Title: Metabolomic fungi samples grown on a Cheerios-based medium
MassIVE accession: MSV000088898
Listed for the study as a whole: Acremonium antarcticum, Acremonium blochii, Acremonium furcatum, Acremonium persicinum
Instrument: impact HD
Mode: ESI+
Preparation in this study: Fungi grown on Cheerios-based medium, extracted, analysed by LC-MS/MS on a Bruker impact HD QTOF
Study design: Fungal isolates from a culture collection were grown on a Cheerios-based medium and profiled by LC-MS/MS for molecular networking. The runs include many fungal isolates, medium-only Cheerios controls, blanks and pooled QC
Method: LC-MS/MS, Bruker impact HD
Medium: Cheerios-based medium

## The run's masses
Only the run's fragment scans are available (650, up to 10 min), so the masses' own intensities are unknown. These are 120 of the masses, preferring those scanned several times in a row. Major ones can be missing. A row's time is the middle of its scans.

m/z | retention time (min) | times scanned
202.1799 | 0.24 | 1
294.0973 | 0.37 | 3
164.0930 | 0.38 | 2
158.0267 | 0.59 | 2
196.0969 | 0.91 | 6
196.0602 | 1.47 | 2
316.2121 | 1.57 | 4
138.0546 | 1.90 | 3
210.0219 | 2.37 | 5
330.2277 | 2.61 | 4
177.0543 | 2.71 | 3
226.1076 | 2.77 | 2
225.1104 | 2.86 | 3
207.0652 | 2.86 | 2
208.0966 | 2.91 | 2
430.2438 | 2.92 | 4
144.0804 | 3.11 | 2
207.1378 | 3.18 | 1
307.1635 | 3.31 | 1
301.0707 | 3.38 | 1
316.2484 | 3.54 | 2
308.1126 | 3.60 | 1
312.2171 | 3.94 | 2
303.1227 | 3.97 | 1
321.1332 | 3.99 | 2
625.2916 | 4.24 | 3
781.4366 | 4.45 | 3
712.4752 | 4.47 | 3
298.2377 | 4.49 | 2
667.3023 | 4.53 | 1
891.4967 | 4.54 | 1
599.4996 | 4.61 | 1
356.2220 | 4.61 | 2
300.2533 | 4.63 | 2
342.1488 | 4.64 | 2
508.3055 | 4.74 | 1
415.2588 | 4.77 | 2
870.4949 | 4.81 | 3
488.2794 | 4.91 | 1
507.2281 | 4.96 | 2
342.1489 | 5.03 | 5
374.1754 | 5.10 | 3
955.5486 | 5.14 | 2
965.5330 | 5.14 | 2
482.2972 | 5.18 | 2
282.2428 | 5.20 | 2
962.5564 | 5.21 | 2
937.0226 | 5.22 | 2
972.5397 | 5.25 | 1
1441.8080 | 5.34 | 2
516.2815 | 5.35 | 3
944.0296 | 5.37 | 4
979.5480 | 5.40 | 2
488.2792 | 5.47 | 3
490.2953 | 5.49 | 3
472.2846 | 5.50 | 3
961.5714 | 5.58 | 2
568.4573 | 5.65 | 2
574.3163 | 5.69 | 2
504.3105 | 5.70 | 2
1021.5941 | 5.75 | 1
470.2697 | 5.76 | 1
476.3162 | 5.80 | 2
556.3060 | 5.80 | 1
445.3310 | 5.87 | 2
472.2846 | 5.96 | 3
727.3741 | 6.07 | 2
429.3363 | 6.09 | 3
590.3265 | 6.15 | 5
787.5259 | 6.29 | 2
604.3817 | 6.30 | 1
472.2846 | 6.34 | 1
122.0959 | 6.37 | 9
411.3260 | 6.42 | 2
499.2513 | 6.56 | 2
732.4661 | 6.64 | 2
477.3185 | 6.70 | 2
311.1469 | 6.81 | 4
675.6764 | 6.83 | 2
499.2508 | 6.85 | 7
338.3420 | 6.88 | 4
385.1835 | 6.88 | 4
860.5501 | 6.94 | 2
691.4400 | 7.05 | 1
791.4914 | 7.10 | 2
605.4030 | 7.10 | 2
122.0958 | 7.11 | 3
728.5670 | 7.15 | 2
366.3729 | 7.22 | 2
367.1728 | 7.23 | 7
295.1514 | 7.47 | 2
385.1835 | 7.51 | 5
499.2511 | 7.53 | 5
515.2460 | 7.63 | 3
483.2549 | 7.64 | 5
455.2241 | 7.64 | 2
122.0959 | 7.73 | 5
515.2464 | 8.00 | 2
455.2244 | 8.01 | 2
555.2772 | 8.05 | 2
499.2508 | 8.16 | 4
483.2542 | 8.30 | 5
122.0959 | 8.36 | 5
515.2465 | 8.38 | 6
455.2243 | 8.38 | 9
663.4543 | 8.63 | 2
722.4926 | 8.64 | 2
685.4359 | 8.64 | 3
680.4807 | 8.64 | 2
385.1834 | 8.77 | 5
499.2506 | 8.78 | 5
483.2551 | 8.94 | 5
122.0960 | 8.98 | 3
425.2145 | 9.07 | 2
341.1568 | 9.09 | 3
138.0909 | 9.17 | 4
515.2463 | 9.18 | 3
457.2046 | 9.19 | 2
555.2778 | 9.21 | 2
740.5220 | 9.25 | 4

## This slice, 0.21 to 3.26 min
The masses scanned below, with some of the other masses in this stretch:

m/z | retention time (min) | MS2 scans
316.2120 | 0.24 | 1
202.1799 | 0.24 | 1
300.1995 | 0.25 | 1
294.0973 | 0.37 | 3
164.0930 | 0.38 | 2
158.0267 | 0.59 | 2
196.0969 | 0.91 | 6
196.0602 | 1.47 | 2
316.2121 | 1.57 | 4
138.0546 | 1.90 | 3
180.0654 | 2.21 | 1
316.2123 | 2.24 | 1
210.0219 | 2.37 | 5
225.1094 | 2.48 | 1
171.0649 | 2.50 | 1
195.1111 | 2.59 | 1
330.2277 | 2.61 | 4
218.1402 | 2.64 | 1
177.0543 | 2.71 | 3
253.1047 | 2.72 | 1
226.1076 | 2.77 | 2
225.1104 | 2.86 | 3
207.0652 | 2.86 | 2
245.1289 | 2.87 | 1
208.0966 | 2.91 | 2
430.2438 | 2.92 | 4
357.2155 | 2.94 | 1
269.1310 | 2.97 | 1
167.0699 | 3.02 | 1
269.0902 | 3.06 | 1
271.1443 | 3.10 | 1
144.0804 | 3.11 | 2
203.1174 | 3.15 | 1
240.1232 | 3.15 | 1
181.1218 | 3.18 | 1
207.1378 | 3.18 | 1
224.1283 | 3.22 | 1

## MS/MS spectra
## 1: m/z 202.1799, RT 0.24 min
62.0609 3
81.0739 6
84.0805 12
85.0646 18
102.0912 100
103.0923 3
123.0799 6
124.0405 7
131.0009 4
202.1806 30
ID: Formula C11H23NO2, ion [M+H]+. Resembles 4-Hydroxy-1-(2-hydroxyethyl)-2,2,6,6-tetramethylpiperidine (CC1(C)CC(O)CC(C)(C)N1CCO) but not peak for peak; possibly an isomer.
Peaks:
- 84.0805 C5H10N+
- 85.0646 C5H9O+
- 102.0912 C5H12NO+
- 202.1806 C11H24NO2+ precursor

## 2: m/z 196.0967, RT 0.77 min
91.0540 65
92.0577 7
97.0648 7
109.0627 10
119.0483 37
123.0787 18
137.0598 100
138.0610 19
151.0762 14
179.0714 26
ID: Ion formula C10H14NO3+; adduct and structure open. (p = 1.00). Likely class: Phenols.
Peaks:
- 91.0540 C7H7+
- 97.0648 C6H9O+ (loss of C4H5NO2)
- 119.0483 C8H7O+ (loss of C2H7NO2)
- 137.0598 C8H9O2+ (loss of C2H5NO)
- 151.0762 C9H11O2+ (loss of CH3NO)

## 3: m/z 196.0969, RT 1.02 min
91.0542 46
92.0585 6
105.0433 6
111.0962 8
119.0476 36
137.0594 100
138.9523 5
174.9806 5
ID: Ion formula C10H14NO3+; adduct and structure open. (p = 1.00). Likely class: Phenols.
Peaks:
- 91.0542 C7H7+
- 119.0476 C8H7O+ (loss of C2H7NO2)
- 137.0594 C8H9O2+ (loss of C2H5NO)

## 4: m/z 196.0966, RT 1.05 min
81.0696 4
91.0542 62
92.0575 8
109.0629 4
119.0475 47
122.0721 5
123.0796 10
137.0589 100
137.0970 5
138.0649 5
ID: Ion formula C10H14NO3+; adduct and structure open. (p = 1.00).
Peaks:
- 81.0696 C6H9+
- 91.0542 C7H7+
- 137.0589 C8H9O2+ (loss of C2H5NO)
- 137.0970 C9H13O+ (loss of CHNO2)

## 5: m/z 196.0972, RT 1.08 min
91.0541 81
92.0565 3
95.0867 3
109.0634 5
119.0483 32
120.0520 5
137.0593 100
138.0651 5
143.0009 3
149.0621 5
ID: Ion formula C10H14NO3+; adduct and structure open. (p = 1.00). Likely class: Phenols.
Peaks:
- 91.0541 C7H7+
- 109.0634 C7H9O+ (loss of C3H5NO2)
- 119.0483 C8H7O+ (loss of C2H7NO2)
- 137.0593 C8H9O2+ (loss of C2H5NO)

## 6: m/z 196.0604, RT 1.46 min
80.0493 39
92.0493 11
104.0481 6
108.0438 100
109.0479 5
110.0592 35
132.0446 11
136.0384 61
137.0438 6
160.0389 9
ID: Ion C9H10NO4+, likely [M+H]+ of C9H9NO4; structure open. (p = 0.98).
Peaks:
- 80.0493 C5H6N+
- 92.0493 C6H6N+
- 104.0481 C7H6N+ (loss of C2H4O4)
- 108.0438 C6H6NO+ (loss of C3H4O3)
- 110.0592 C6H8NO+ (loss of C3H2O3)
- 132.0446 C8H6NO+ (loss of CH2O2 + H2O)
- 136.0384 C7H6NO2+ (loss of C2H4O2)
- 160.0389 C9H6NO2+ (loss of 2 H2O)

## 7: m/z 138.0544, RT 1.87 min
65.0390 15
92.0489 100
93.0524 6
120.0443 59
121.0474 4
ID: [M+H]+ of 2-Aminobenzoic acid (C7H7NO2); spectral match. Nc1ccccc1C(=O)O The isomer 2-Pyridylacetic acid (O=C(O)Cc1ccccn1) fits about as well.
Peaks:
- 65.0390 C5H5+ (loss of C2H3NO2)
- 92.0489 C6H6N+ (loss of CH2O2)
- 120.0443 C7H6NO+ (loss of H2O)

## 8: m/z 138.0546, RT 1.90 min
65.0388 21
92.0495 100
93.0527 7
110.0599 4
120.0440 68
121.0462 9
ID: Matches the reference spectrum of 2-Aminobenzoic acid. Formula C7H7NO2, ion [M+H]+, structure Nc1ccccc1C(=O)O. Ambiguous: 2-Pyridylacetic acid (O=C(O)Cc1ccccn1) fits too.
Peaks:
- 65.0388 C5H5+ (loss of C2H3NO2)
- 92.0495 C6H6N+ (loss of CH2O2)
- 120.0440 C7H6NO+ (loss of H2O)

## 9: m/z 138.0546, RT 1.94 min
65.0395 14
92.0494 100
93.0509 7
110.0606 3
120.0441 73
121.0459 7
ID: 2-Aminobenzoic acid, C7H7NO2, [M+H]+, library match (level 2). SMILES Nc1ccccc1C(=O)O Ambiguous: 2-Pyridylacetic acid (O=C(O)Cc1ccccn1) fits too.
Peaks:
- 65.0395 C5H5+ (loss of C2H3NO2)
- 92.0494 C6H6N+ (loss of CH2O2)
- 120.0441 C7H6NO+ (loss of H2O)

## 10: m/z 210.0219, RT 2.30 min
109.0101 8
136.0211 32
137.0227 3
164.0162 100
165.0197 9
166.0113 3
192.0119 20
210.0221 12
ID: Ion C9H8NO3S+, likely [M+H]+ of C9H7NO3S; structure open. (p = 0.99).
Structure candidates for C9H7NO3S [M+H]+, most likely first:
- 2-(2-oxo-1,3-benzothiazol-3-yl)acetic acid, O=C(O)Cn1c(=O)sc2ccccc21 (17%)
- 2-(2-thiophen-2-yl-1,3-oxazol-4-yl)acetic acid, O=C(O)Cc1coc(-c2cccs2)n1 (9%)
- something else (74%)
Peaks:
- 109.0101 C6H5S+
- 136.0211 C7H6NS+ (loss of C2H2O3)
- 164.0162 C8H6NOS+ (loss of CH2O2)
- 192.0119 C9H6NO2S+ (loss of H2O)
- 210.0221 C9H8NO3S+ precursor

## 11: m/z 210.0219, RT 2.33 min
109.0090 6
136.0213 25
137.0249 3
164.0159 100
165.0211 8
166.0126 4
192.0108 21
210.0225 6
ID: Ion C9H8NO3S+, likely [M+H]+ of C9H7NO3S; structure open. (p = 1.00).
Structure candidates for C9H7NO3S [M+H]+, most likely first:
- 2-(2-oxo-1,3-benzothiazol-3-yl)acetic acid, O=C(O)Cn1c(=O)sc2ccccc21 (17%)
- 2-(2-thiophen-2-yl-1,3-oxazol-4-yl)acetic acid, O=C(O)Cc1coc(-c2cccs2)n1 (9%)
- something else (74%)
Peaks:
- 136.0213 C7H6NS+ (loss of C2H2O3)
- 164.0159 C8H6NOS+ (loss of CH2O2)
- 192.0108 C9H6NO2S+ (loss of H2O)
- 210.0225 C9H8NO3S+ precursor

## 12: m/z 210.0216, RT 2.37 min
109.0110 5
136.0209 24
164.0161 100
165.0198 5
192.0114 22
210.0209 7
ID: Ion C9H8NO3S+, likely [M+H]+ of C9H7NO3S; structure open. (p = 1.00).
Structure candidates for C9H7NO3S [M+H]+, most likely first:
- 2-(2-oxo-1,3-benzothiazol-3-yl)acetic acid, O=C(O)Cn1c(=O)sc2ccccc21 (17%)
- 2-(2-thiophen-2-yl-1,3-oxazol-4-yl)acetic acid, O=C(O)Cc1coc(-c2cccs2)n1 (9%)
- something else (74%)
Peaks:
- 109.0110 C6H5S+
- 136.0209 C7H6NS+ (loss of C2H2O3)
- 164.0161 C8H6NOS+ (loss of CH2O2)
- 192.0114 C9H6NO2S+ (loss of H2O)
- 210.0209 C9H8NO3S+ precursor

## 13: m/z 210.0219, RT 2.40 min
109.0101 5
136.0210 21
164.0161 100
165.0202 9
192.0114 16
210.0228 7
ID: Ion C9H8NO3S+, likely [M+H]+ of C9H7NO3S; structure open. (p = 1.00).
Structure candidates for C9H7NO3S [M+H]+, most likely first:
- 2-(2-oxo-1,3-benzothiazol-3-yl)acetic acid, O=C(O)Cn1c(=O)sc2ccccc21 (17%)
- 2-(2-thiophen-2-yl-1,3-oxazol-4-yl)acetic acid, O=C(O)Cc1coc(-c2cccs2)n1 (9%)
- something else (74%)
Peaks:
- 109.0101 C6H5S+
- 136.0210 C7H6NS+ (loss of C2H2O3)
- 164.0161 C8H6NOS+ (loss of CH2O2)
- 192.0114 C9H6NO2S+ (loss of H2O)
- 210.0228 C9H8NO3S+ precursor

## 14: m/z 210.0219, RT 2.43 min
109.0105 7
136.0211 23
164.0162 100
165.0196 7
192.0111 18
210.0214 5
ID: Ion C9H8NO3S+, likely [M+H]+ of C9H7NO3S; structure open. (p = 1.00).
Structure candidates for C9H7NO3S [M+H]+, most likely first:
- 2-(2-oxo-1,3-benzothiazol-3-yl)acetic acid, O=C(O)Cn1c(=O)sc2ccccc21 (17%)
- 2-(2-thiophen-2-yl-1,3-oxazol-4-yl)acetic acid, O=C(O)Cc1coc(-c2cccs2)n1 (9%)
- something else (74%)
Peaks:
- 109.0105 C6H5S+
- 136.0211 C7H6NS+ (loss of C2H2O3)
- 164.0162 C8H6NOS+ (loss of CH2O2)
- 192.0111 C9H6NO2S+ (loss of H2O)
- 210.0214 C9H8NO3S+ precursor

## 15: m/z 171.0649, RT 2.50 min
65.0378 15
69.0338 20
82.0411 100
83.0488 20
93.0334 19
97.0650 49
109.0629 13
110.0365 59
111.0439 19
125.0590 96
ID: Ion C8H11O4+, likely [M+H]+ of C8H10O4; structure open. (p = 0.97).
Structure candidates for C8H10O4 [M+H]+, most likely first:
- Penicillic acid, C=C(C)C(=O)C(=CC(=O)O)OC (46%)
- 5-hydroxy-4-methoxy-5-prop-1-en-2-ylfuran-2-one, C=C(C)C1(O)OC(=O)C=C1OC (8%)
- Aspersclerotiorone G, C=C(OC)C1(O)OC(=O)C=C1C (6%)
- 3-methoxy-6,6-dimethylpyran-2,5-dione, COC1=CC(=O)C(C)(C)OC1=O (5%)
- something else (35%)
Peaks:
- 65.0378 C5H5+
- 69.0338 C4H5O+
- 83.0488 C5H7O+ (loss of C3H4O3)
- 93.0334 C6H5O+ (loss of C2H6O3)
- 97.0650 C6H9O+ (loss of C2H2O3)
- 111.0439 C6H7O2+ (loss of C2H4O2)
- 125.0590 C7H9O2+ (loss of CH2O2)

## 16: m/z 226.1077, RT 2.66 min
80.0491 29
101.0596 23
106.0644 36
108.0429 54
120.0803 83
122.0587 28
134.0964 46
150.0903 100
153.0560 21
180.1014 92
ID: Ion C11H16NO4+, likely [M+H]+ of C11H15NO4; structure open. (p = 0.97).
Peaks:
- 80.0491 C5H6N+
- 101.0596 C5H9O2+
- 106.0644 C7H8N+
- 108.0429 C6H6NO+
- 120.0803 C8H10N+
- 122.0587 C7H8NO+
- 134.0964 C9H12N+ (loss of C2H4O4)
- 150.0903 C9H12NO+ (loss of C2H4O3)
- 180.1014 C10H14NO2+ (loss of CH2O2)

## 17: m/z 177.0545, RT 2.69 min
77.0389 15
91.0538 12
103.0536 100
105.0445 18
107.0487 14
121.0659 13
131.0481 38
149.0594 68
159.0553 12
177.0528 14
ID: Ion formula C10H9O3+; adduct and structure open. (p = 1.00).
Peaks:
- 77.0389 C6H5+
- 91.0538 C7H7+ (loss of C3H2O3)
- 103.0536 C8H7+ (loss of C2H2O3)
- 107.0487 C7H7O+ (loss of C3H2O2)
- 131.0481 C9H7O+ (loss of CH2O2)
- 149.0594 C9H9O2+ (loss of CO)
- 177.0528 C10H9O3+ precursor

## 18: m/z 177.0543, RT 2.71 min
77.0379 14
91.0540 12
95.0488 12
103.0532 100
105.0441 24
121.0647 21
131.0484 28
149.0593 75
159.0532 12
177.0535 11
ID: Ion formula C10H9O3+; adduct and structure open. (p = 1.00).
Peaks:
- 77.0379 C6H5+
- 91.0540 C7H7+ (loss of C3H2O3)
- 95.0488 C6H7O+ (loss of C4H2O2)
- 103.0532 C8H7+ (loss of C2H2O3)
- 121.0647 C8H9O+ (loss of C2O2)
- 131.0484 C9H7O+ (loss of CH2O2)
- 149.0593 C9H9O2+ (loss of CO)
- 177.0535 C10H9O3+ precursor

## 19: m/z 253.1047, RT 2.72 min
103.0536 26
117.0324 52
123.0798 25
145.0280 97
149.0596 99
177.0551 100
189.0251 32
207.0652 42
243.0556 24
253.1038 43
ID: Not annotated.

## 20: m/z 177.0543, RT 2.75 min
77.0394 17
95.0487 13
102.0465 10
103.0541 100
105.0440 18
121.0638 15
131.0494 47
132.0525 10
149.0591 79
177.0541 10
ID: Ion formula C10H9O3+; adduct and structure open. (p = 1.00).
Peaks:
- 77.0394 C6H5+
- 95.0487 C6H7O+ (loss of C4H2O2)
- 103.0541 C8H7+ (loss of C2H2O3)
- 121.0638 C8H9O+ (loss of C2O2)
- 131.0494 C9H7O+ (loss of CH2O2)
- 149.0591 C9H9O2+ (loss of CO)
- 177.0541 C10H9O3+ precursor

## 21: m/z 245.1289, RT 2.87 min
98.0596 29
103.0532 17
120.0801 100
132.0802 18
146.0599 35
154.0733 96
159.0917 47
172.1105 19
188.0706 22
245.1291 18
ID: Ion formula C14H17N2O2+; adduct and structure open. (p = 1.00). Likely class: Carboxylic acids and derivatives.
Peaks:
- 98.0596 C5H8NO+
- 103.0532 C8H7+
- 120.0801 C8H10N+
- 132.0802 C9H10N+
- 146.0599 C9H8NO+ (loss of C5H9NO)
- 159.0917 C10H11N2+ (loss of C4H6O2)
- 172.1105 C12H14N+ (loss of C2H3NO2)
- 188.0706 C11H10NO2+ (loss of C3H7N)
- 245.1291 C14H17N2O2+ precursor

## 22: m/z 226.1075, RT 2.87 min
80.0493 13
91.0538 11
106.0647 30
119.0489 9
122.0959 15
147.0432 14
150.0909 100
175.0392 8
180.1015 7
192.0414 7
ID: Ion C11H16NO4+, likely [M+H]+ of C11H15NO4; structure open. (p = 0.91).
Structure candidates for C11H15NO4 [M+H]+, most likely first:
- O=C(O)CCCCn1cccc1C(=O)CO (in silico) (13%)
- something else (87%)
Peaks:
- 80.0493 C5H6N+
- 91.0538 C7H7+
- 106.0647 C7H8N+
- 119.0489 C8H7O+
- 122.0959 C8H12N+
- 147.0432 C9H7O2+
- 150.0909 C9H12NO+ (loss of C2H4O3)
- 180.1015 C10H14NO2+ (loss of CH2O2)

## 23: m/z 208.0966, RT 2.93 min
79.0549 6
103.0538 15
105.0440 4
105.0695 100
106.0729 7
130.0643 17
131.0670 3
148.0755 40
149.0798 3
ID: Ion C11H14NO3+, likely [M+H]+ of C11H13NO3; structure open. (p = 0.89).
Structure candidates for C11H13NO3 [M+H]+, most likely first:
- methyl 2-oxo-2-(2-phenylethylamino)acetate, COC(=O)C(=O)NCCc1ccccc1 (22%)
- 3-oxo-3-(2-phenylethylamino)propanoic acid, O=C(O)CC(=O)NCCc1ccccc1 (in silico) (14%)
- something else (64%)
Peaks:
- 79.0549 C6H7+
- 103.0538 C8H7+
- 105.0695 C8H9+
- 130.0643 C9H8N+ (loss of C2H6O3)
- 148.0755 C9H10NO+ (loss of C2H4O2)

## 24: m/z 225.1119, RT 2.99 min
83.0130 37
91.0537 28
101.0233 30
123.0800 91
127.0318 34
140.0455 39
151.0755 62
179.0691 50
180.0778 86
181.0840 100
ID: Ion C12H17O4+, likely [M+H]+ of C12H16O4; structure open. (p = 0.97).
Structure candidates for C12H16O4 [M+H]+, most likely first:
- Cc1c(O)cc(C=CC(C)C(C)O)oc1=O (in silico) (14%)
- something else (86%)
Peaks:
- 83.0130 C4H3O2+
- 91.0537 C7H7+
- 101.0233 C4H5O3+
- 151.0755 C9H11O2+ (loss of C3H6O2)
- 179.0691 C10H11O3+ (loss of C2H6O)
- 181.0840 C10H13O3+ (loss of C2H4O)

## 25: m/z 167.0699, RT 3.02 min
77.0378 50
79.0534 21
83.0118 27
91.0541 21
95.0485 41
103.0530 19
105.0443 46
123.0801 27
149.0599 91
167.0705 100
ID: Ion formula C9H11O3+; adduct and structure open. (p = 1.00).
Peaks:
- 77.0378 C6H5+ (loss of C3H6O3)
- 79.0534 C6H7+ (loss of C3H4O3)
- 83.0118 C4H3O2+ (loss of C5H8O)
- 91.0541 C7H7+ (loss of C2H4O3)
- 95.0485 C6H7O+ (loss of C3H4O2)
- 103.0530 C8H7+ (loss of CH2O2 + H2O)
- 149.0599 C9H9O2+ (loss of H2O)
- 167.0705 C9H11O3+ precursor

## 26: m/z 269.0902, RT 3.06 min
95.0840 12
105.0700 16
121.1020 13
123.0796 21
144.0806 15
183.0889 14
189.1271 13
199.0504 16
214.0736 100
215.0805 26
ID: Ion C13H14N2NaO3+, likely [M+Na]+ of C13H14N2O3; structure open. Another ion of the same compound would help confirm this. (p = 0.75).
Peaks:
- 105.0700 C8H9+
- 121.1020 C9H13+
- 144.0806 C10H10N+
- 183.0889 C10H12N2Na+ (loss of C3H2O3)
- 199.0504 C11H7N2O2+
- 215.0805 C12H11N2O2+ (loss of CH3NaO)

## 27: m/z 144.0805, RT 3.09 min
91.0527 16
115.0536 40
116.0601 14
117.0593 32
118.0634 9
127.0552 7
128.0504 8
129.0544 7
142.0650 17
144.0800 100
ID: Ion formula C10H10N+; adduct and structure open. (p = 1.00). Likely class: Indoles and derivatives. May be an in-source fragment.
Peaks:
- 91.0527 C7H7+ (loss of C3H3N)
- 115.0536 C9H7+ (loss of CH3N)
- 127.0552 C10H7+ (loss of NH3)
- 128.0504 C9H6N+ (loss of CH4)
- 144.0800 C10H10N+ precursor

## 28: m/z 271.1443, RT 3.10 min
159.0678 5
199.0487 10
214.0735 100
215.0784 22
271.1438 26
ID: [M+H]+, C16H18N2O2, CCC(C)C1NC(=O)c2c1n(C)c1ccccc1c2=O, Quinolactacin A [level 2].
Peaks:
- 199.0487 C11H7N2O2+ (loss of C5H12)
- 271.1438 C16H19N2O2+ precursor

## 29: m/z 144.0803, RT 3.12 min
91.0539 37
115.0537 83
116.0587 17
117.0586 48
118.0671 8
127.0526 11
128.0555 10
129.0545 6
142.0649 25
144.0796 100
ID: Ion formula C10H10N+; adduct and structure open. May be an in-source fragment. (p = 1.00).
Peaks:
- 91.0539 C7H7+ (loss of C3H3N)
- 115.0537 C9H7+ (loss of CH3N)
- 127.0526 C10H7+ (loss of NH3)
- 144.0796 C10H10N+ precursor

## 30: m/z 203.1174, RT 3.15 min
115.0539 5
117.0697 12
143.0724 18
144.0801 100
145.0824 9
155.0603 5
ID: N-Acetyltryptamine, C12H14N2O, [M+H]+, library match (level 2). SMILES c12ccccc1[nH]cc2CCNC(C)=O Regioisomers cannot be ruled out by MS2.
Peaks:
- 115.0539 C9H7+ (loss of C3H8N2O)
- 117.0697 C9H9+ (loss of C3H6N2O)
- 144.0801 C10H10N+ from *CCc1c[nH]c2ccccc12
- 155.0603 C10H7N2+

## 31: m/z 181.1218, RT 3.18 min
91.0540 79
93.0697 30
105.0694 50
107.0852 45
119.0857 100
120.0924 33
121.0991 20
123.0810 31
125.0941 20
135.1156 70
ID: Ion formula C11H17O2+; adduct and structure open. (p = 0.99).
Peaks:
- 91.0540 C7H7+ (loss of C4H10O2)
- 93.0697 C7H9+ (loss of C4H8O2)
- 105.0694 C8H9+ (loss of C3H8O2)
- 107.0852 C8H11+ (loss of C3H6O2)
- 119.0857 C9H11+ (loss of C2H6O2)
- 135.1156 C10H15+ (loss of CH2O2)

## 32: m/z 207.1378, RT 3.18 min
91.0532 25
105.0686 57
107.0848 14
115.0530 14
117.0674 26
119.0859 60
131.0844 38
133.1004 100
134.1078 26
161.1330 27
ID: Ion formula C13H19O2+; adduct and structure open. (p = 1.00).
Structure candidates, most likely first:
- CC1CC2OC(=O)C(C)C2CC=C1CCO as [M+H-H2O]+ (6%)
- CC1C(=O)OC2C=CCCC=CCCC21 as [M+H]+ (4%)
- C=C(C)C1CC(C)=CC2OC(=O)C(C)C21 as [M+H]+ (4%)
- C=CC1C2CC3C(CC12C)OC(=O)C3C as [M+H]+ (4%)
- something else (82%)
Peaks:
- 91.0532 C7H7+
- 105.0686 C8H9+
- 107.0848 C8H11+
- 119.0859 C9H11+ (loss of C4H8O2)
- 131.0844 C10H11+ (loss of C3H8O2)
- 133.1004 C10H13+ (loss of C3H6O2)
- 161.1330 C12H17+ (loss of CH2O2)

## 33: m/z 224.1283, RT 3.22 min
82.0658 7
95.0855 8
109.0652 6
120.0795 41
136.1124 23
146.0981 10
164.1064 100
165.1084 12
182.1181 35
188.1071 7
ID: Tentative composition C12H18NO3+. (p = 0.75).
Peaks:
- 82.0658 C5H8N+
- 95.0855 C7H11+
- 109.0652 C7H9O+
- 120.0795 C8H10N+
- 136.1124 C9H14N+ (loss of C3H4O3)
- 164.1064 C10H14NO+ (loss of C2H4O2)
- 182.1181 C10H16NO2+ (loss of C2H2O)
- 188.1071 C12H14NO+ (loss of 2 H2O)

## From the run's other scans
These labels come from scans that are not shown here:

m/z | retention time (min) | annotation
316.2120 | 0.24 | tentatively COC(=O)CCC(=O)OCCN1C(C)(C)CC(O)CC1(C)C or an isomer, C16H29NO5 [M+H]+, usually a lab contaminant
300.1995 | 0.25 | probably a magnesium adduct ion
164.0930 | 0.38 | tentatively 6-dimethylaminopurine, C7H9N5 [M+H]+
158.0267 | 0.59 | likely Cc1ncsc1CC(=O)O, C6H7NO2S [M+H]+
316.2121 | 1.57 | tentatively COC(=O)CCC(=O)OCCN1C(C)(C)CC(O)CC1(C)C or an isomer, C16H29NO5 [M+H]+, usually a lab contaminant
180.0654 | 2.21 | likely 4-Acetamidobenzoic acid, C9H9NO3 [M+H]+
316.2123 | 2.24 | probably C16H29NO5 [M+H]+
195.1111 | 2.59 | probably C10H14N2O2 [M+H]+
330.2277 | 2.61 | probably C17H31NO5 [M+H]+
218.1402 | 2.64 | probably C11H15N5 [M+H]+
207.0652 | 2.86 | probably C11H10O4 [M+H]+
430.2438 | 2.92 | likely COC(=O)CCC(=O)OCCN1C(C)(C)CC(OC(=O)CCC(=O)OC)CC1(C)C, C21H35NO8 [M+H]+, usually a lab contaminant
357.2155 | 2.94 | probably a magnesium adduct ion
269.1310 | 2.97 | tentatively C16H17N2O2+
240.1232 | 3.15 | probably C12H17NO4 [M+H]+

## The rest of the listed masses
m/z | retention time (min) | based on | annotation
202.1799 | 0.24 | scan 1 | tentatively 4-Hydroxy-1-(2-hydroxyethyl)-2,2,6,6-tetramethylpiperidine or an isomer, C11H23NO2 [M+H]+, usually a lab contaminant
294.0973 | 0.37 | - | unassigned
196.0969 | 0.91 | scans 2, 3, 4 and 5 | C10H14NO3+
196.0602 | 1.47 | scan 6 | probably C9H9NO4 [M+H]+
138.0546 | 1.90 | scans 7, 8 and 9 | putatively 2-Aminobenzoic acid or an isomer, C7H7NO2 [M+H]+
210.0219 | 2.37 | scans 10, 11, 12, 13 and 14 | probably C9H7NO3S [M+H]+
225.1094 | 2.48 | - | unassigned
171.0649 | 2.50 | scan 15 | probably C8H10O4 [M+H]+
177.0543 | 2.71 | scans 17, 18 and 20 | C10H9O3+
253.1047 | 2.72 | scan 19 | unassigned
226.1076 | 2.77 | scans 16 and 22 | probably C11H15NO4 [M+H]+
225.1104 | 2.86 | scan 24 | probably C12H16O4 [M+H]+
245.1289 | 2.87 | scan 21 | C14H17N2O2+
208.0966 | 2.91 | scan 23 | probably C11H13NO3 [M+H]+
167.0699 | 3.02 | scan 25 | C9H11O3+
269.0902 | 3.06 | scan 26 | probably C13H14N2O3 [M+Na]+
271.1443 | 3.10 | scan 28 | putatively Quinolactacin A, C16H18N2O2 [M+H]+
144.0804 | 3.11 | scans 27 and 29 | C10H10N+
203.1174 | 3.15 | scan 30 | putatively N-Acetyltryptamine, C12H14N2O [M+H]+
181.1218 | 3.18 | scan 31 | C11H17O2+
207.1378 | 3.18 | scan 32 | C13H19O2+
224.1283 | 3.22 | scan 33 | tentatively C12H18NO3+